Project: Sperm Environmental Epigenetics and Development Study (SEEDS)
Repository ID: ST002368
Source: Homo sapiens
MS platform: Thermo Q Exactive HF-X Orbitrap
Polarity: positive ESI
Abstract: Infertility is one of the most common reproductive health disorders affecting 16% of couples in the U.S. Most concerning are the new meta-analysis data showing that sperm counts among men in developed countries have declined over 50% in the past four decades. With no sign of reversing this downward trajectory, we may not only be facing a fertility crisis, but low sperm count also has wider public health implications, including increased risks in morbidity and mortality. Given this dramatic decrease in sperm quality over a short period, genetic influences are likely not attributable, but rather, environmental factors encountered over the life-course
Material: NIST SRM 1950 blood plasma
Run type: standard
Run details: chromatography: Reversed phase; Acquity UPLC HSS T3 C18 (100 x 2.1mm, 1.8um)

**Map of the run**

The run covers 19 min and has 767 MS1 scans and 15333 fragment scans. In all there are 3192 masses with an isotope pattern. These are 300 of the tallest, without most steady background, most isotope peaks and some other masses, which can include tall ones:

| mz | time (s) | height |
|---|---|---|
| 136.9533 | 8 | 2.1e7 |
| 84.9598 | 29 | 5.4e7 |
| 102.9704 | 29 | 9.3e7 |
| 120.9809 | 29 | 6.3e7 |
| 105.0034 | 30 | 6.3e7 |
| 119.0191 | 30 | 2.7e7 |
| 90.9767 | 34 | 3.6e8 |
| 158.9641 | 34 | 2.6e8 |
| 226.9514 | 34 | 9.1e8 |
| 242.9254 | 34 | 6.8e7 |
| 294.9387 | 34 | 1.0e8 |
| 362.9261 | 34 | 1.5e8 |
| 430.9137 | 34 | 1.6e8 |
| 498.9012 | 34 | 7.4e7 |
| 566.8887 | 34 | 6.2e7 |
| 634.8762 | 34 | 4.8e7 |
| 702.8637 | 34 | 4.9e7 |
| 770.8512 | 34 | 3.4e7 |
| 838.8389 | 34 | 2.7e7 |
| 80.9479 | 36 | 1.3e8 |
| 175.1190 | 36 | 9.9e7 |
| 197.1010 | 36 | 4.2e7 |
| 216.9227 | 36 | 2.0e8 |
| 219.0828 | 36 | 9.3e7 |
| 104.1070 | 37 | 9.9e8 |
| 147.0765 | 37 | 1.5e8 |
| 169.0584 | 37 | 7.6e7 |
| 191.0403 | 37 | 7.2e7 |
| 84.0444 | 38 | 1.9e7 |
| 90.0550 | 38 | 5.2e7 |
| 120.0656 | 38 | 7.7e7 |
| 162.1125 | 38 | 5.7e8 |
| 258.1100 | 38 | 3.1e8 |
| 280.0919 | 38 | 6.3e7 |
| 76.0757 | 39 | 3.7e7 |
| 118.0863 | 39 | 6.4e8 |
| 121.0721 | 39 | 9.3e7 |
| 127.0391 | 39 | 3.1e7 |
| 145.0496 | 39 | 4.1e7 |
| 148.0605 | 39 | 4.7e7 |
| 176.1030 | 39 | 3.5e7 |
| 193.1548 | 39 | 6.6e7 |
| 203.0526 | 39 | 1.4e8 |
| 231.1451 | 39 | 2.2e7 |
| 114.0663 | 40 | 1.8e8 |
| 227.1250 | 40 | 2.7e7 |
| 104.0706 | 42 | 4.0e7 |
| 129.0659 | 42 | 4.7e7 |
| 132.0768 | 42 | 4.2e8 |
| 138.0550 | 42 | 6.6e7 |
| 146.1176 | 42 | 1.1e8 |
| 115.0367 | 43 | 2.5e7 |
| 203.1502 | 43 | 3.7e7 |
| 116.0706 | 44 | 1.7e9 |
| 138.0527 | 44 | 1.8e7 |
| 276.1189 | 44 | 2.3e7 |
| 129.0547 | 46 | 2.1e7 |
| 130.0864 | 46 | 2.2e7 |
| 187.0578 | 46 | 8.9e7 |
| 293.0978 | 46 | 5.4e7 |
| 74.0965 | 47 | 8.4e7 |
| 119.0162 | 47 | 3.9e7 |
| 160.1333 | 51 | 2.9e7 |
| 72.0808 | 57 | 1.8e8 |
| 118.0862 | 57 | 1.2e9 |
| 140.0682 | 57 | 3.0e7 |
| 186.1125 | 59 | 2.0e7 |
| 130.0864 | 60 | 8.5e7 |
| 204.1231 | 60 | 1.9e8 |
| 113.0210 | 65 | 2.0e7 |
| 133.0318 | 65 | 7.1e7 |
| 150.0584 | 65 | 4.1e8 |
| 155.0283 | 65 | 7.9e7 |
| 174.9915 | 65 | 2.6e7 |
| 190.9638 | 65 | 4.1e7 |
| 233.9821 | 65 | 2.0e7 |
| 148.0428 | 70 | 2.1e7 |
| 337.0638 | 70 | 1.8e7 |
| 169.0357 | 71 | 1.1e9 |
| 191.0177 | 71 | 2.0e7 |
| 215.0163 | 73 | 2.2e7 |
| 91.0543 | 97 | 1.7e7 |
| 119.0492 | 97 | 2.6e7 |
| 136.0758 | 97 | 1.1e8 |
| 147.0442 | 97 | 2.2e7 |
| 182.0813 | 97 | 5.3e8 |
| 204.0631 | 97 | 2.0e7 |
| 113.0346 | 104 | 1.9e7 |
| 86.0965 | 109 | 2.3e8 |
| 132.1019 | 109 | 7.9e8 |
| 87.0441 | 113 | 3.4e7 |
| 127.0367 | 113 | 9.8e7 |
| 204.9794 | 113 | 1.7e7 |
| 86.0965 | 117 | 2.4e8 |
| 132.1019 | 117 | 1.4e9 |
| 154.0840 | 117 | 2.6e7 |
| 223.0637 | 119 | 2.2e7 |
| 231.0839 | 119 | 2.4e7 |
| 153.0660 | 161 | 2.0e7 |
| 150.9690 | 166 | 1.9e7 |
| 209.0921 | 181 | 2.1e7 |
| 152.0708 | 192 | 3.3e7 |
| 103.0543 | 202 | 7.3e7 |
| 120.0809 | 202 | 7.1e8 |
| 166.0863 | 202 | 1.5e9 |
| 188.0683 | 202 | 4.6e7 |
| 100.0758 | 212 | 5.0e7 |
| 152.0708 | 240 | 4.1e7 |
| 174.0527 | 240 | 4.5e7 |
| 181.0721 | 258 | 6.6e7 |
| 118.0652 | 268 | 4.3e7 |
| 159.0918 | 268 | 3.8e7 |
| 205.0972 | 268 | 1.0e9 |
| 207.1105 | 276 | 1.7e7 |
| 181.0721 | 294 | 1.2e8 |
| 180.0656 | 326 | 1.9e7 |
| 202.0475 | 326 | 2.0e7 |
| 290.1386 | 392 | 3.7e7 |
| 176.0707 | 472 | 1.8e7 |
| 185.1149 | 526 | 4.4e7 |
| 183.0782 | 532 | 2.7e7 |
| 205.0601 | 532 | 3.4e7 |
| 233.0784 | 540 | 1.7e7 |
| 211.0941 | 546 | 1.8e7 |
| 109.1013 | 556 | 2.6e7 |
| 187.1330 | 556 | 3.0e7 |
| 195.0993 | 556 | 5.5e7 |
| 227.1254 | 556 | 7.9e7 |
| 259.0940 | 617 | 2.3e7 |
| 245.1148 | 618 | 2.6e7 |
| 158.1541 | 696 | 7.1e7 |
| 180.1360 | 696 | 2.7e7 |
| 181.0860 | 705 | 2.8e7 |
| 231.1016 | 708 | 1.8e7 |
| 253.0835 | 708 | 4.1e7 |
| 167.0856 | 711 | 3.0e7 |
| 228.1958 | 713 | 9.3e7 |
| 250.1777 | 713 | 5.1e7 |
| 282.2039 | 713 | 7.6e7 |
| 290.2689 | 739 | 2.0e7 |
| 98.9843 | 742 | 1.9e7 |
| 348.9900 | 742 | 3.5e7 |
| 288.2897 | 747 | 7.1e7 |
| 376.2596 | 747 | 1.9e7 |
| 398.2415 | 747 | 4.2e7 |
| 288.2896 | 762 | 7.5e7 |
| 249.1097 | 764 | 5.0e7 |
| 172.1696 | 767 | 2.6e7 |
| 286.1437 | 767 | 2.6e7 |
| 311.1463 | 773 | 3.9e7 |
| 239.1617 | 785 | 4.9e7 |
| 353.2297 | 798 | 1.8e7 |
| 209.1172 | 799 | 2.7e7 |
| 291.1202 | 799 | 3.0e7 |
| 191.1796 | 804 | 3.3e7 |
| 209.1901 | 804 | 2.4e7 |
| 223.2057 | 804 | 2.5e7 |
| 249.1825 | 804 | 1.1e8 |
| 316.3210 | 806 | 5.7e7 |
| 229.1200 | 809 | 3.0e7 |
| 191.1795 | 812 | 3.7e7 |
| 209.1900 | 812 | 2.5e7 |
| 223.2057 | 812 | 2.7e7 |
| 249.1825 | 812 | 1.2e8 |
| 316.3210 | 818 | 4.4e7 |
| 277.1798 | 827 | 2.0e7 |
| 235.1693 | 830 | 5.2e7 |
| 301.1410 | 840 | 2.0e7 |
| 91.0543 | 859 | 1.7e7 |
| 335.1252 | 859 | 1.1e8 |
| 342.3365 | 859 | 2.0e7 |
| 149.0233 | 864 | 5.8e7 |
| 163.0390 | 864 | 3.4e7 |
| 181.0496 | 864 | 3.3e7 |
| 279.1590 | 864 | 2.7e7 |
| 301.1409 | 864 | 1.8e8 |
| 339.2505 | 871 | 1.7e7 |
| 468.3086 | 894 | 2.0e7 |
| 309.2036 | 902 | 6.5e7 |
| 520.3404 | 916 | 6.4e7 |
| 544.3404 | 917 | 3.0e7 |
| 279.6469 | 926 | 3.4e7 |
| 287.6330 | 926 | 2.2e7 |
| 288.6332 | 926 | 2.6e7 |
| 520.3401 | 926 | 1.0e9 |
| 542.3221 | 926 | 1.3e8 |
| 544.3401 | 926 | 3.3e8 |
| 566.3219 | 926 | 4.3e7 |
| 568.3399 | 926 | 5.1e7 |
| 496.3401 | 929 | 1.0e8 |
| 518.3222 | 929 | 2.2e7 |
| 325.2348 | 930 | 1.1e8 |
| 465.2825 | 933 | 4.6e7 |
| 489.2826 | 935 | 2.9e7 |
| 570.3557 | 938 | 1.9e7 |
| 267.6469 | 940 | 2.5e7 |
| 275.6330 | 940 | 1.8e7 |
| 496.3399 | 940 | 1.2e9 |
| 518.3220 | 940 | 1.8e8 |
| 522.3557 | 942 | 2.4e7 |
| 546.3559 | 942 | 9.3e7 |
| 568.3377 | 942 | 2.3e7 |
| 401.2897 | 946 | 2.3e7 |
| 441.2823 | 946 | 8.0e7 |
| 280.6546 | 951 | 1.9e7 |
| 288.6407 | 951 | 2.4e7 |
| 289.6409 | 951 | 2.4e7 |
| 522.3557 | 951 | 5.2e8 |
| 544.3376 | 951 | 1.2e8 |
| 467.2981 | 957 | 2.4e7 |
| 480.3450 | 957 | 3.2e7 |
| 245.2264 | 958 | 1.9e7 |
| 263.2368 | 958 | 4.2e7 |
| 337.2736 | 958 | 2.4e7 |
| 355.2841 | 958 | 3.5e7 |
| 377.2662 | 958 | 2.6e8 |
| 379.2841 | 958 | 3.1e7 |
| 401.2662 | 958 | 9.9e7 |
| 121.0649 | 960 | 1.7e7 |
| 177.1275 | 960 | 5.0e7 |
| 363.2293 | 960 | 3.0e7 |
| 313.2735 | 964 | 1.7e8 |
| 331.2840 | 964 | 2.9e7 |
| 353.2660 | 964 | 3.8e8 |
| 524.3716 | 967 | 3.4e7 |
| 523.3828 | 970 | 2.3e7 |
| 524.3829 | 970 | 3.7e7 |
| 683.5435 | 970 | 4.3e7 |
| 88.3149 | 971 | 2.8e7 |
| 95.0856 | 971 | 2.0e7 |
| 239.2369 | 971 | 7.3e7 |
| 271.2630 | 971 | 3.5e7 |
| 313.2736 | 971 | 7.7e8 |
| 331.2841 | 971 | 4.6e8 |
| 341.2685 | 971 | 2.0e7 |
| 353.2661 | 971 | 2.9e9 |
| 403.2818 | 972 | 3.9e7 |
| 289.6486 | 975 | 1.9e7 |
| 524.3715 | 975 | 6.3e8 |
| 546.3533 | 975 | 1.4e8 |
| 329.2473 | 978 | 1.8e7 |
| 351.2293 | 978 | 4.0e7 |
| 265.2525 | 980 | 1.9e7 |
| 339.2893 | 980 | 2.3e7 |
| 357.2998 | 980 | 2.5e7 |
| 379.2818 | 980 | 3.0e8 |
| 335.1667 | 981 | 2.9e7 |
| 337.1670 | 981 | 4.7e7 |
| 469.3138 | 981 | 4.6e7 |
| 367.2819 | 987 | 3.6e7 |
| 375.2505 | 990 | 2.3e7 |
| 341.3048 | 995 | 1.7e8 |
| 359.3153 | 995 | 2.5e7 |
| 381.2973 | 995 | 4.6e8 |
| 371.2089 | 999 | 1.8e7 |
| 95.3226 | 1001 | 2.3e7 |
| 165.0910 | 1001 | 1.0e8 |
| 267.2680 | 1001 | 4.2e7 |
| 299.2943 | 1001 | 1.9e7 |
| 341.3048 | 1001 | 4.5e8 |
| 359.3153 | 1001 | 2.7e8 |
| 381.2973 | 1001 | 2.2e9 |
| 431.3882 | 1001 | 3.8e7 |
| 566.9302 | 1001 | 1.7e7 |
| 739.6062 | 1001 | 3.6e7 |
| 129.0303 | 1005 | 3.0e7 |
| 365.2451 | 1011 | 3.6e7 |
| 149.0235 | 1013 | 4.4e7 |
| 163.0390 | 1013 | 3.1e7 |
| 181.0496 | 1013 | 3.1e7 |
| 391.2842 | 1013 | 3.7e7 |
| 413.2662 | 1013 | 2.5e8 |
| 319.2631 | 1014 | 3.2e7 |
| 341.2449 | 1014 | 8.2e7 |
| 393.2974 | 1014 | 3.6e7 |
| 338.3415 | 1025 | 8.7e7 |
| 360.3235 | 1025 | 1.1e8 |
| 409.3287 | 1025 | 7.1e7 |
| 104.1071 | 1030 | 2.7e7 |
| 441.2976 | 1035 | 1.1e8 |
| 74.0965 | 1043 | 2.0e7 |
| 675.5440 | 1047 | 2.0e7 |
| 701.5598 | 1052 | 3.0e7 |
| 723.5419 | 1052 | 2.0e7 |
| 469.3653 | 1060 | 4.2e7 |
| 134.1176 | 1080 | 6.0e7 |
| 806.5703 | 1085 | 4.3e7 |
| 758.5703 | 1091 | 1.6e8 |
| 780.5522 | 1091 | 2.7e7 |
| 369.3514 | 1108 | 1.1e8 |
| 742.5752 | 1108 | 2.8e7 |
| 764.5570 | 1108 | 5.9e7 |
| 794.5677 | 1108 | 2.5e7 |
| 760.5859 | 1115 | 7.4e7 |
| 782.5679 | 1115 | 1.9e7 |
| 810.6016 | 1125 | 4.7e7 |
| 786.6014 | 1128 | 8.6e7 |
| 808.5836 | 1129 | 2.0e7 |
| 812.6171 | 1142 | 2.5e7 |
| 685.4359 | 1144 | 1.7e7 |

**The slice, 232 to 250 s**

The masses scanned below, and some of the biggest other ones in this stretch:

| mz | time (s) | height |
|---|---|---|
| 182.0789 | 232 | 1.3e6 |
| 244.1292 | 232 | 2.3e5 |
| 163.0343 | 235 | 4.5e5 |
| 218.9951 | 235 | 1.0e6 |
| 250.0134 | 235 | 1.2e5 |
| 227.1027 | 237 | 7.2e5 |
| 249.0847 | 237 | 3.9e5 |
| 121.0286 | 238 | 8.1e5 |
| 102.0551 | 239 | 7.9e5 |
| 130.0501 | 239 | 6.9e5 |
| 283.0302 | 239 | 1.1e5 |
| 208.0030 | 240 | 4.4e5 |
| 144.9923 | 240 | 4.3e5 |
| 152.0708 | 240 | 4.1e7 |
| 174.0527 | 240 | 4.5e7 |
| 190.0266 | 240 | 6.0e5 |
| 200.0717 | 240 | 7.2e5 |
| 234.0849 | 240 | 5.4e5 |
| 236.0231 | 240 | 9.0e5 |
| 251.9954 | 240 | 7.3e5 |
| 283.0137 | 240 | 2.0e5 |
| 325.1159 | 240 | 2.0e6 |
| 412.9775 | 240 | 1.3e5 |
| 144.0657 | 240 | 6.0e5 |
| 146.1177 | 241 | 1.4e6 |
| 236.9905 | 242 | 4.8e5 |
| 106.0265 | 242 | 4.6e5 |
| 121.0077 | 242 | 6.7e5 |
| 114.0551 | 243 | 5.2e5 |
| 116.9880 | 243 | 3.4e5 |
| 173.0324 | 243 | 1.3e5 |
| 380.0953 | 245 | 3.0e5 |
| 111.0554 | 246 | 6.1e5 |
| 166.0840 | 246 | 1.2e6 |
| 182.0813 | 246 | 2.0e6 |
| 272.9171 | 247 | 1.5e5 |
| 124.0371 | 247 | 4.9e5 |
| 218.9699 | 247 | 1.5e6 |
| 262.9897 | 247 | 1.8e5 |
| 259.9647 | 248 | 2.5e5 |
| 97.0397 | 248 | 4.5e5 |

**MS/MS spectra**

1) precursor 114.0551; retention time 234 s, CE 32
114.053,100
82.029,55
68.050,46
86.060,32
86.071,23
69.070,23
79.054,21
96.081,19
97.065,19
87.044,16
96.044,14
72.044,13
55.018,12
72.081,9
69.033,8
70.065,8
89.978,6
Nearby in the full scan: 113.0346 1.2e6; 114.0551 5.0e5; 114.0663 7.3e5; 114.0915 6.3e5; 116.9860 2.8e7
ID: Likely formula C5H7NO2 ([M+H]+, ion C5H8NO2+). Estimated probability 0.92.
Peak formulas, by exact mass: 96.044 = C5H6NO+ (H2O lost); 87.044 = C4H7O2+ (HCN lost); 86.060 = C4H8NO+ (CO lost); 82.029 = C4H4NO+ (CH4O lost); 72.044 = C3H6NO+ (C2H2O lost); 70.065 = C4H8N+ (CO2 lost); 69.033 = C4H5O+ (CH3NO lost); 68.050 = C4H6N+ (CH2O2 lost); 55.018 = C3H3O+ (C2H5NO lost)

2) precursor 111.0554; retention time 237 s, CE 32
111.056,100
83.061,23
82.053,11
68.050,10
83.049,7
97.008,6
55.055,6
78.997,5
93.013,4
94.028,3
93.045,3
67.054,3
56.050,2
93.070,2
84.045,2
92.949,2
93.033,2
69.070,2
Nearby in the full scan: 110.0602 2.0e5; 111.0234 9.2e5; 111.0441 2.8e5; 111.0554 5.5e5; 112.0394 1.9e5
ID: Likely formula C5H6N2O ([M+H]+, ion C5H7N2O+). Estimated probability 0.80. The spectrum may be mixed.
Chance of each structure for C5H6N2O [M+H]+: Imidazole-4-acetaldehyde, O=CCc1c[nH]cn1 25%; other 75%
Peak formulas, by exact mass: 111.056 = C5H7N2O+ (precursor); 94.028 = C5H4NO+ (NH3 lost); 93.045 = C5H5N2+ (H2O lost); 84.045 = C4H6NO+ (HCN lost); 83.061 = C4H7N2+ (CO lost); 68.050 = C4H6N+ (HNCO lost); 56.050 = C3H6N+ (C2HNO lost); 55.055 = C4H7+ (CN2O lost)

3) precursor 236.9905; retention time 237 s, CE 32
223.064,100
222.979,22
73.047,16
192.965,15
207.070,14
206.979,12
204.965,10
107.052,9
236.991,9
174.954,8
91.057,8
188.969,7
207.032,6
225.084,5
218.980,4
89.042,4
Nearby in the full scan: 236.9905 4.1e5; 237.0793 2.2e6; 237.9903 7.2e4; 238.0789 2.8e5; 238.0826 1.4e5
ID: Likely siloxane background ion. Estimated probability 0.95. The spectrum may be mixed.

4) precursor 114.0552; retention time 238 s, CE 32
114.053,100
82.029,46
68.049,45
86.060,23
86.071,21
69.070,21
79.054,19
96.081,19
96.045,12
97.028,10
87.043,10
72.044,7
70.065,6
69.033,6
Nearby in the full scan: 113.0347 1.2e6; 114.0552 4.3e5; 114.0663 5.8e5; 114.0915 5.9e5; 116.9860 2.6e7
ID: Likely formula C5H7NO2 ([M+H]+, ion C5H8NO2+). Estimated probability 0.93.
Peak formulas, by exact mass: 97.028 = C5H5O2+ (NH3 lost); 96.045 = C5H6NO+ (H2O lost); 87.043 = C4H7O2+ (HCN lost); 86.060 = C4H8NO+ (CO lost); 82.029 = C4H4NO+ (CH4O lost); 72.044 = C3H6NO+ (C2H2O lost); 70.065 = C4H8N+ (CO2 lost); 69.033 = C4H5O+ (CH3NO lost); 68.049 = C4H6N+ (CH2O2 lost)

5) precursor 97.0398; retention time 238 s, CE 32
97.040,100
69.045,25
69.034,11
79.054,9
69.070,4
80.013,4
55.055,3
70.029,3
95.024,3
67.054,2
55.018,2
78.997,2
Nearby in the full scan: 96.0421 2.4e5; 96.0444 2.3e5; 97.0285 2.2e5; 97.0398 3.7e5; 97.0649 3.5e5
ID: Likely formula C4H4N2O ([M+H]+, ion C4H5N2O+). Estimated probability 0.92.
Chance of each structure for C4H4N2O [M+H]+: 1H-imidazole-5-carbaldehyde, O=Cc1cnc[nH]1 46%; other 54%
Peak formulas, by exact mass: 97.040 = C4H5N2O+ (precursor); 80.013 = C4H2NO+ (NH3 lost); 70.029 = C3H4NO+ (HCN lost); 69.045 = C3H5N2+ (CO lost); 55.018 = C3H3O+ (CH2N2 lost)

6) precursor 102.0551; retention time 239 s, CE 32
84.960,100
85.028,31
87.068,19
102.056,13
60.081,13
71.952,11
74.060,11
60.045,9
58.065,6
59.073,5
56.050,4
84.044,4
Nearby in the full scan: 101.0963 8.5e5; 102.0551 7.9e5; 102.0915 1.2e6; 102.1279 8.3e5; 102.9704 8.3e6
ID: Likely formula C4H7NO2 ([M+H]+, ion C4H8NO2+). The spectrum may be mixed.

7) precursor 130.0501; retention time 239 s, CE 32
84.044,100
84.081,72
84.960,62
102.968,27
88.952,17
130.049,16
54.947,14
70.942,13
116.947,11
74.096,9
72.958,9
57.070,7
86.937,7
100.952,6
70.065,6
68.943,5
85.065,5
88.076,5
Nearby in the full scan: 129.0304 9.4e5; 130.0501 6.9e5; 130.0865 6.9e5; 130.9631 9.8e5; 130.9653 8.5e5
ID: Likely glutamic acid, NC(CCC(=O)O)C(=O)O (C5H9NO4, [M+H-H2O]+). The spectrum may be mixed.

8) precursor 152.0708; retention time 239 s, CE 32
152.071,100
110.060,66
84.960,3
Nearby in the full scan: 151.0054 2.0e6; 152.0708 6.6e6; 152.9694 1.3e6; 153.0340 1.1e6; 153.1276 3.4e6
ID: The ion is C8H10NO2+. Estimated probability 1.00.
Peak formulas, by exact mass: 152.071 = C8H10NO2+ (precursor); 110.060 = C6H8NO+ (C2H2O lost)

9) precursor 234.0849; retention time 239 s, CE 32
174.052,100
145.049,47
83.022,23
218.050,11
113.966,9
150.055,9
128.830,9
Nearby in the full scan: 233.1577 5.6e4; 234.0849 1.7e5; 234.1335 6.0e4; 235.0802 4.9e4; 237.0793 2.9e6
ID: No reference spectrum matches. Ranked ion formulas (unconfirmed): C9H13N3NaO3+, score 0.17.

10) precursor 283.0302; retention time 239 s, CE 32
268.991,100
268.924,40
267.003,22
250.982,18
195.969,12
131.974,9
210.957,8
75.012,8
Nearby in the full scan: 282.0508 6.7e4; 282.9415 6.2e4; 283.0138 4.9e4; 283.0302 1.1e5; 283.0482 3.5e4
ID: Likely inorganic or metal-containing ion. A better scan would help confirm this. Estimated probability 0.78. The spectrum may be mixed.

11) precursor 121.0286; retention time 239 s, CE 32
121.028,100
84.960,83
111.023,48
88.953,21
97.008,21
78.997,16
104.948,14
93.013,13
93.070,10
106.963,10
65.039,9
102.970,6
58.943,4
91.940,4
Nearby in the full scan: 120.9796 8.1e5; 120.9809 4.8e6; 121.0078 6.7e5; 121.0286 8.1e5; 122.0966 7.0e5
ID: The ion is C7H5O2+. May be an in-source fragment. Some main peaks are unassigned, so the spectrum may be mixed. The spectrum may be mixed.

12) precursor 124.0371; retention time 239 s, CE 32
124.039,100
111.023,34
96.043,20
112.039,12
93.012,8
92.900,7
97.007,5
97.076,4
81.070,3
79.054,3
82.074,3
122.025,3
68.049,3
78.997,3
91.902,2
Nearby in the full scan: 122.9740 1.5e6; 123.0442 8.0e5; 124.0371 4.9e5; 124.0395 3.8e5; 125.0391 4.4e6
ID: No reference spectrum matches. Formula: undetermined. Losses from the precursor: CO to 96.043. By mass alone: 68.049 C4H6N+. The spectrum may be mixed.

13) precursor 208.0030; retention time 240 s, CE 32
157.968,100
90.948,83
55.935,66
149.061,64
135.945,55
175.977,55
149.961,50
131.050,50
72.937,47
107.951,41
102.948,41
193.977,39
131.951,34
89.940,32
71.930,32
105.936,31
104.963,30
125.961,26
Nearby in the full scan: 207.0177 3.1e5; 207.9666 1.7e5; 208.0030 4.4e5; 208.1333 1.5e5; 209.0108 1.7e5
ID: Likely inorganic or metal-containing ion. Estimated probability 0.80. The spectrum may be mixed.

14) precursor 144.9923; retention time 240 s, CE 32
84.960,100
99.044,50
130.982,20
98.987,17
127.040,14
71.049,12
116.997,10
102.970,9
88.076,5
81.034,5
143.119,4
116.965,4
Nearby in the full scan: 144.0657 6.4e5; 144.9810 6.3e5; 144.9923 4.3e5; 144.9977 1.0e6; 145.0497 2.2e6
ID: Likely inorganic or metal-containing ion. Estimated probability 0.80. The spectrum may be mixed.

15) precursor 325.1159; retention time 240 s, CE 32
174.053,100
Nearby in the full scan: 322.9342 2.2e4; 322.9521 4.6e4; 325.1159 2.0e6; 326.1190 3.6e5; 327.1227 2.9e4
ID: Appears at about the same time as scan 8, and together they fit one molecule, C8H9NO2, as [M+H]+ there and [2M+Na]+ here. Likely Acetaminophen, CC(=O)Nc1ccc(O)cc1 (C8H9NO2, [2M+Na]+). This ion alone may not settle the call. Estimated probability 0.84.
Peak formulas, by exact mass: 174.053 = C8H9NNaO2+

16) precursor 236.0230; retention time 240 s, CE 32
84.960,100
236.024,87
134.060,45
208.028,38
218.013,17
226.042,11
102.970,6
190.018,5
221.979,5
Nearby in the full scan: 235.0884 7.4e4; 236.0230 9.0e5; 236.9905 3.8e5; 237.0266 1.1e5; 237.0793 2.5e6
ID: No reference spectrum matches. Formula: undetermined. Losses from the precursor: H2O to 218.013, CO to 208.028.

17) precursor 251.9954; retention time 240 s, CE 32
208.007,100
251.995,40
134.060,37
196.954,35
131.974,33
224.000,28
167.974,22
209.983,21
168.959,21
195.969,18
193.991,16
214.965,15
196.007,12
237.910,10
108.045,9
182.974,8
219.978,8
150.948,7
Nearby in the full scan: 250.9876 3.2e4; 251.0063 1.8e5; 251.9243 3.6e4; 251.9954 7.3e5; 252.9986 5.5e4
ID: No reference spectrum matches. Formula: undetermined. Losses from the precursor: CO to 224.000, CO2 to 208.007.

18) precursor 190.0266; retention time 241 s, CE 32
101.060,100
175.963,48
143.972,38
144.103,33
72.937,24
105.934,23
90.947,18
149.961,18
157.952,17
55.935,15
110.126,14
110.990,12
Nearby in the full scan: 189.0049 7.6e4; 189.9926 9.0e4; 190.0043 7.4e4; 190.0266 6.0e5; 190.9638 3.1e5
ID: Appears at about the same time as scan 15, and together they fit one molecule, C8H9NO2, as [2M+Na]+ there and [M+K]+ here. Without that clue: Likely inorganic or metal-containing ion. Estimated probability 0.80.

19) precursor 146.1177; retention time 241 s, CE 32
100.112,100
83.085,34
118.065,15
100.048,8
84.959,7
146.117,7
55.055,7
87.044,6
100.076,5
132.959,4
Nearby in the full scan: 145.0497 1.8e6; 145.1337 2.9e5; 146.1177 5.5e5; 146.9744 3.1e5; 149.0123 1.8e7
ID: The ion is C7H16NO2+. Estimated probability 1.00. Likely class: Carboxylic acids and derivatives.
Peak formulas, by exact mass: 146.117 = C7H16NO2+ (precursor); 100.112 = C6H14N+ (CH2O2 lost); 100.076 = C5H10NO+ (C2H6O lost); 87.044 = C4H7O2+ (C3H9N lost); 83.085 = C6H11+ (CH5NO2 lost); 55.055 = C4H7+ (C3H9NO2 lost)

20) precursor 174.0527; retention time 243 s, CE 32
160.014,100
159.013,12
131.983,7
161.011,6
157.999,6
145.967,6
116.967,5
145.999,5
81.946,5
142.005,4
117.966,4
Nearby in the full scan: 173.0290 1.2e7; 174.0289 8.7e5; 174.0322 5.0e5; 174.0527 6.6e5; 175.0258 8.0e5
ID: Appears at about the same time as scan 15, and together they fit one molecule, C8H9NO2, as [2M+Na]+ there and [M+Na]+ here. That would make the ion C8H9NNaO2+.

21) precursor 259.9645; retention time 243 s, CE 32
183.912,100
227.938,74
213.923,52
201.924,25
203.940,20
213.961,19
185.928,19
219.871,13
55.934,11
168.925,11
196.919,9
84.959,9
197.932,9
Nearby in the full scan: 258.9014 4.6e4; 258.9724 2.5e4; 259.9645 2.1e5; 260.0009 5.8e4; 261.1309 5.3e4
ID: Likely inorganic or metal-containing ion. Estimated probability 0.80.

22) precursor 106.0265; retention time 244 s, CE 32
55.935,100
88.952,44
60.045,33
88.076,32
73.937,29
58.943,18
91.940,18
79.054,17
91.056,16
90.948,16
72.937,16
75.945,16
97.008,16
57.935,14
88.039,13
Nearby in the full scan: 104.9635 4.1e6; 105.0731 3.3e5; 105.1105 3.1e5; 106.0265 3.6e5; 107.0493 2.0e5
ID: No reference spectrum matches. Formula: undetermined. The spectrum may be mixed.

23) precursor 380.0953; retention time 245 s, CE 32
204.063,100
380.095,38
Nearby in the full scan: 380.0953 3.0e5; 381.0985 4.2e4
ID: Tentative composition C15H19NNaO9+. A better scan would help confirm this. Estimated probability 0.81.
Chance of each structure for C15H19NO9 [M+Na]+: COc1cc(NC(C)=O)ccc1OC1OC(C(=O)O)C(O)C(O)C1O 8%; 2-methoxyacetaminophen glucuronide, COc1cc(OC2OC(C(=O)O)C(O)C(O)C2O)ccc1NC(C)=O 3%; CC(=O)Nc1cc(O)c(C)cc1OC1OC(C(=O)O)C(O)C(O)C1O 3%; other 86%
Peak formulas, by exact mass: 380.095 = C15H19NNaO9+ (precursor); 204.063 = C9H11NNaO3+

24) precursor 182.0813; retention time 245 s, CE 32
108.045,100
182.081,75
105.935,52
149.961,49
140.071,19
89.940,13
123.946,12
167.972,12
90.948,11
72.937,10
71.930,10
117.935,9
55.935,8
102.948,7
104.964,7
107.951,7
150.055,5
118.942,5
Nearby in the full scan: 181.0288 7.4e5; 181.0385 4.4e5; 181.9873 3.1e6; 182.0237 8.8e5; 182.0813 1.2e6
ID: Tentatively N-(4-hydroxy-3-methoxyphenyl)acetamide, COc1cc(NC(C)=O)ccc1O or a related isomer (C9H11NO3, [M+H]+). The spectrum may be mixed.

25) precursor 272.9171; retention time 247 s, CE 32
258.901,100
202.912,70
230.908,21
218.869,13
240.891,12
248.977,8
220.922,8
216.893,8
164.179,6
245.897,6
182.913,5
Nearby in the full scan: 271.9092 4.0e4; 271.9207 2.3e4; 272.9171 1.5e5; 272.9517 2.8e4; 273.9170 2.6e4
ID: Likely inorganic or metal-containing ion. Estimated probability 0.80.

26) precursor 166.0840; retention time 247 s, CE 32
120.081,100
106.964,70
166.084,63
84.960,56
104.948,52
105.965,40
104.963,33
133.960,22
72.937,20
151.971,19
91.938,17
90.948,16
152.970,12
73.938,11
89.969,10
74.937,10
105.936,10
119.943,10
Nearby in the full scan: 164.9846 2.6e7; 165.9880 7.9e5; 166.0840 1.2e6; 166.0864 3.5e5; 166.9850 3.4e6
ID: Tentative composition C7H13NNaO2+. This ion alone may not settle the call. Some main peaks are unassigned, so the spectrum may be mixed. The spectrum may be mixed.

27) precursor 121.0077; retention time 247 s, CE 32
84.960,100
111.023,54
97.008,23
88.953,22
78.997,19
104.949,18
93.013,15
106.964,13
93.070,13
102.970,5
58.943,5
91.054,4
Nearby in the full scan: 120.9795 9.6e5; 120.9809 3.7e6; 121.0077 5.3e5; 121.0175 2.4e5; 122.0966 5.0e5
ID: Likely calcium adduct ion: CaC4H5N2+. A better scan would help confirm this. Estimated probability 0.90. The spectrum may be mixed.

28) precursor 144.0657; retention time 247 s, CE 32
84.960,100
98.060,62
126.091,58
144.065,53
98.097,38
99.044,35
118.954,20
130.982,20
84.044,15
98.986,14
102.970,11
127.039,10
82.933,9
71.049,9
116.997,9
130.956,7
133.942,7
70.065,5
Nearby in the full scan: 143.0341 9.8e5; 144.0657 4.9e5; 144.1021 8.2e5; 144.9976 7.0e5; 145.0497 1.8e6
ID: Tentative composition C6H10NO3+. This ion alone may not settle the call. Some main peaks are unassigned, so the spectrum may be mixed. The spectrum may be mixed.

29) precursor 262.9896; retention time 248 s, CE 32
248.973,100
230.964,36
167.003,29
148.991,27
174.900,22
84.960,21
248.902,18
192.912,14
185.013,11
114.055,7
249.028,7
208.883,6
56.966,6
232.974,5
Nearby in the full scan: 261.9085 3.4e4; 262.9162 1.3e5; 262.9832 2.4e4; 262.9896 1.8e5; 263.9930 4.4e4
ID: Likely inorganic or metal-containing ion. Estimated probability 0.80.

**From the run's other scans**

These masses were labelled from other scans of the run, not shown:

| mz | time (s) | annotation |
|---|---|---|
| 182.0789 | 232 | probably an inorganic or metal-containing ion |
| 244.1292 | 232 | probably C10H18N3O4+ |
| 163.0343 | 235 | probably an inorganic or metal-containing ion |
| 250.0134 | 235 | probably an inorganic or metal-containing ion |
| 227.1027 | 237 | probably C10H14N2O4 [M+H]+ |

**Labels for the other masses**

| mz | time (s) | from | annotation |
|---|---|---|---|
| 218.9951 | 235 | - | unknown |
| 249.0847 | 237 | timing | probably [M+Na]+ of the molecule that gives 227.1027 (C10H14N2O4) |
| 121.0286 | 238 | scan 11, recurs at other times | probably C7H5O2+ (the spectrum may be mixed) (perhaps background, or a peak's tail) |
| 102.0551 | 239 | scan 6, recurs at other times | probably C4H7NO2 [M+H]+ (the spectrum may be mixed) (perhaps background, or a peak's tail) |
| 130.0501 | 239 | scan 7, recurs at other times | likely glutamic acid, C5H9NO4 [M+H-H2O]+ (the spectrum may be mixed) (perhaps background, or a peak's tail) |
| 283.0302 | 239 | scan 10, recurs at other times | probably an inorganic or metal-containing ion (perhaps background, or a peak's tail) |
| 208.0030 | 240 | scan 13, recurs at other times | probably an inorganic or metal-containing ion (perhaps background, or a peak's tail) |
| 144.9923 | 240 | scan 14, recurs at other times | probably an inorganic or metal-containing ion (perhaps background, or a peak's tail) |
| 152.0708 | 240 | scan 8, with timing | probably [M+H]+ of the molecule that gives 325.1159 (likely Acetaminophen) |
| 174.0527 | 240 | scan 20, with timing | probably [M+Na]+ of the molecule that gives 325.1159 (likely Acetaminophen) |
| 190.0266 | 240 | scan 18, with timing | probably [M+K]+ of the molecule that gives 325.1159 (likely Acetaminophen) |
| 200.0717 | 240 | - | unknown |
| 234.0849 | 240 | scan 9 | unknown |
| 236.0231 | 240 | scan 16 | unknown |
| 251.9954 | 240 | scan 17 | unknown |
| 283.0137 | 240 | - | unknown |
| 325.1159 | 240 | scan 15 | likely Acetaminophen, C8H9NO2 [2M+Na]+ |
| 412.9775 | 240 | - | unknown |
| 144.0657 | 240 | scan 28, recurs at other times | tentatively C6H10NO3+ (the spectrum may be mixed) (perhaps background, or a peak's tail) |
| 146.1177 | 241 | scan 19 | C7H16NO2+ |
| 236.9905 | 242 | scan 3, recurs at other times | probably a siloxane background ion (perhaps background, or a peak's tail) |
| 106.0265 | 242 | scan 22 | unknown |
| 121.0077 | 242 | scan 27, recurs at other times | probably a calcium adduct ion (perhaps background, or a peak's tail) |
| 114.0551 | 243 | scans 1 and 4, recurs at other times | probably C5H7NO2 [M+H]+ (perhaps background, or a peak's tail) |
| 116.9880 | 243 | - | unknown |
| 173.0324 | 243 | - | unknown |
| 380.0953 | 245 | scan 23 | tentatively C15H19NNaO9+ |
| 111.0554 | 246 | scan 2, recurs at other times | probably C5H6N2O [M+H]+ (the spectrum may be mixed) (perhaps background, or a peak's tail) |
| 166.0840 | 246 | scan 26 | tentatively C7H13NNaO2+ (the spectrum may be mixed) |
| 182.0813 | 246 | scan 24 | tentatively N-(4-hydroxy-3-methoxyphenyl)acetamide or an isomer, C9H11NO3 [M+H]+ (the spectrum may be mixed) |
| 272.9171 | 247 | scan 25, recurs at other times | probably an inorganic or metal-containing ion (perhaps background, or a peak's tail) |
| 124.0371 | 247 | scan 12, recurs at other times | unknown (perhaps background, or a peak's tail) |
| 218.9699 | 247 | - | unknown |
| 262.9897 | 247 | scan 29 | probably an inorganic or metal-containing ion |
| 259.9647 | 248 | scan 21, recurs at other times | probably an inorganic or metal-containing ion (perhaps background, or a peak's tail) |
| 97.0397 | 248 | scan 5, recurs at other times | probably C4H4N2O [M+H]+ (perhaps background, or a peak's tail) |

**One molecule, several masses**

- At 237 s, 2 masses probably come from one molecule, C10H14N2O4: 227.1027 [M+H]+ and 249.0847 [M+Na]+.
- At 240 s, 4 masses probably come from one molecule, likely Acetaminophen (C8H9NO2): 325.1159 [2M+Na]+, 152.0708 [M+H]+, 174.0527 [M+Na]+ and 190.0266 [M+K]+.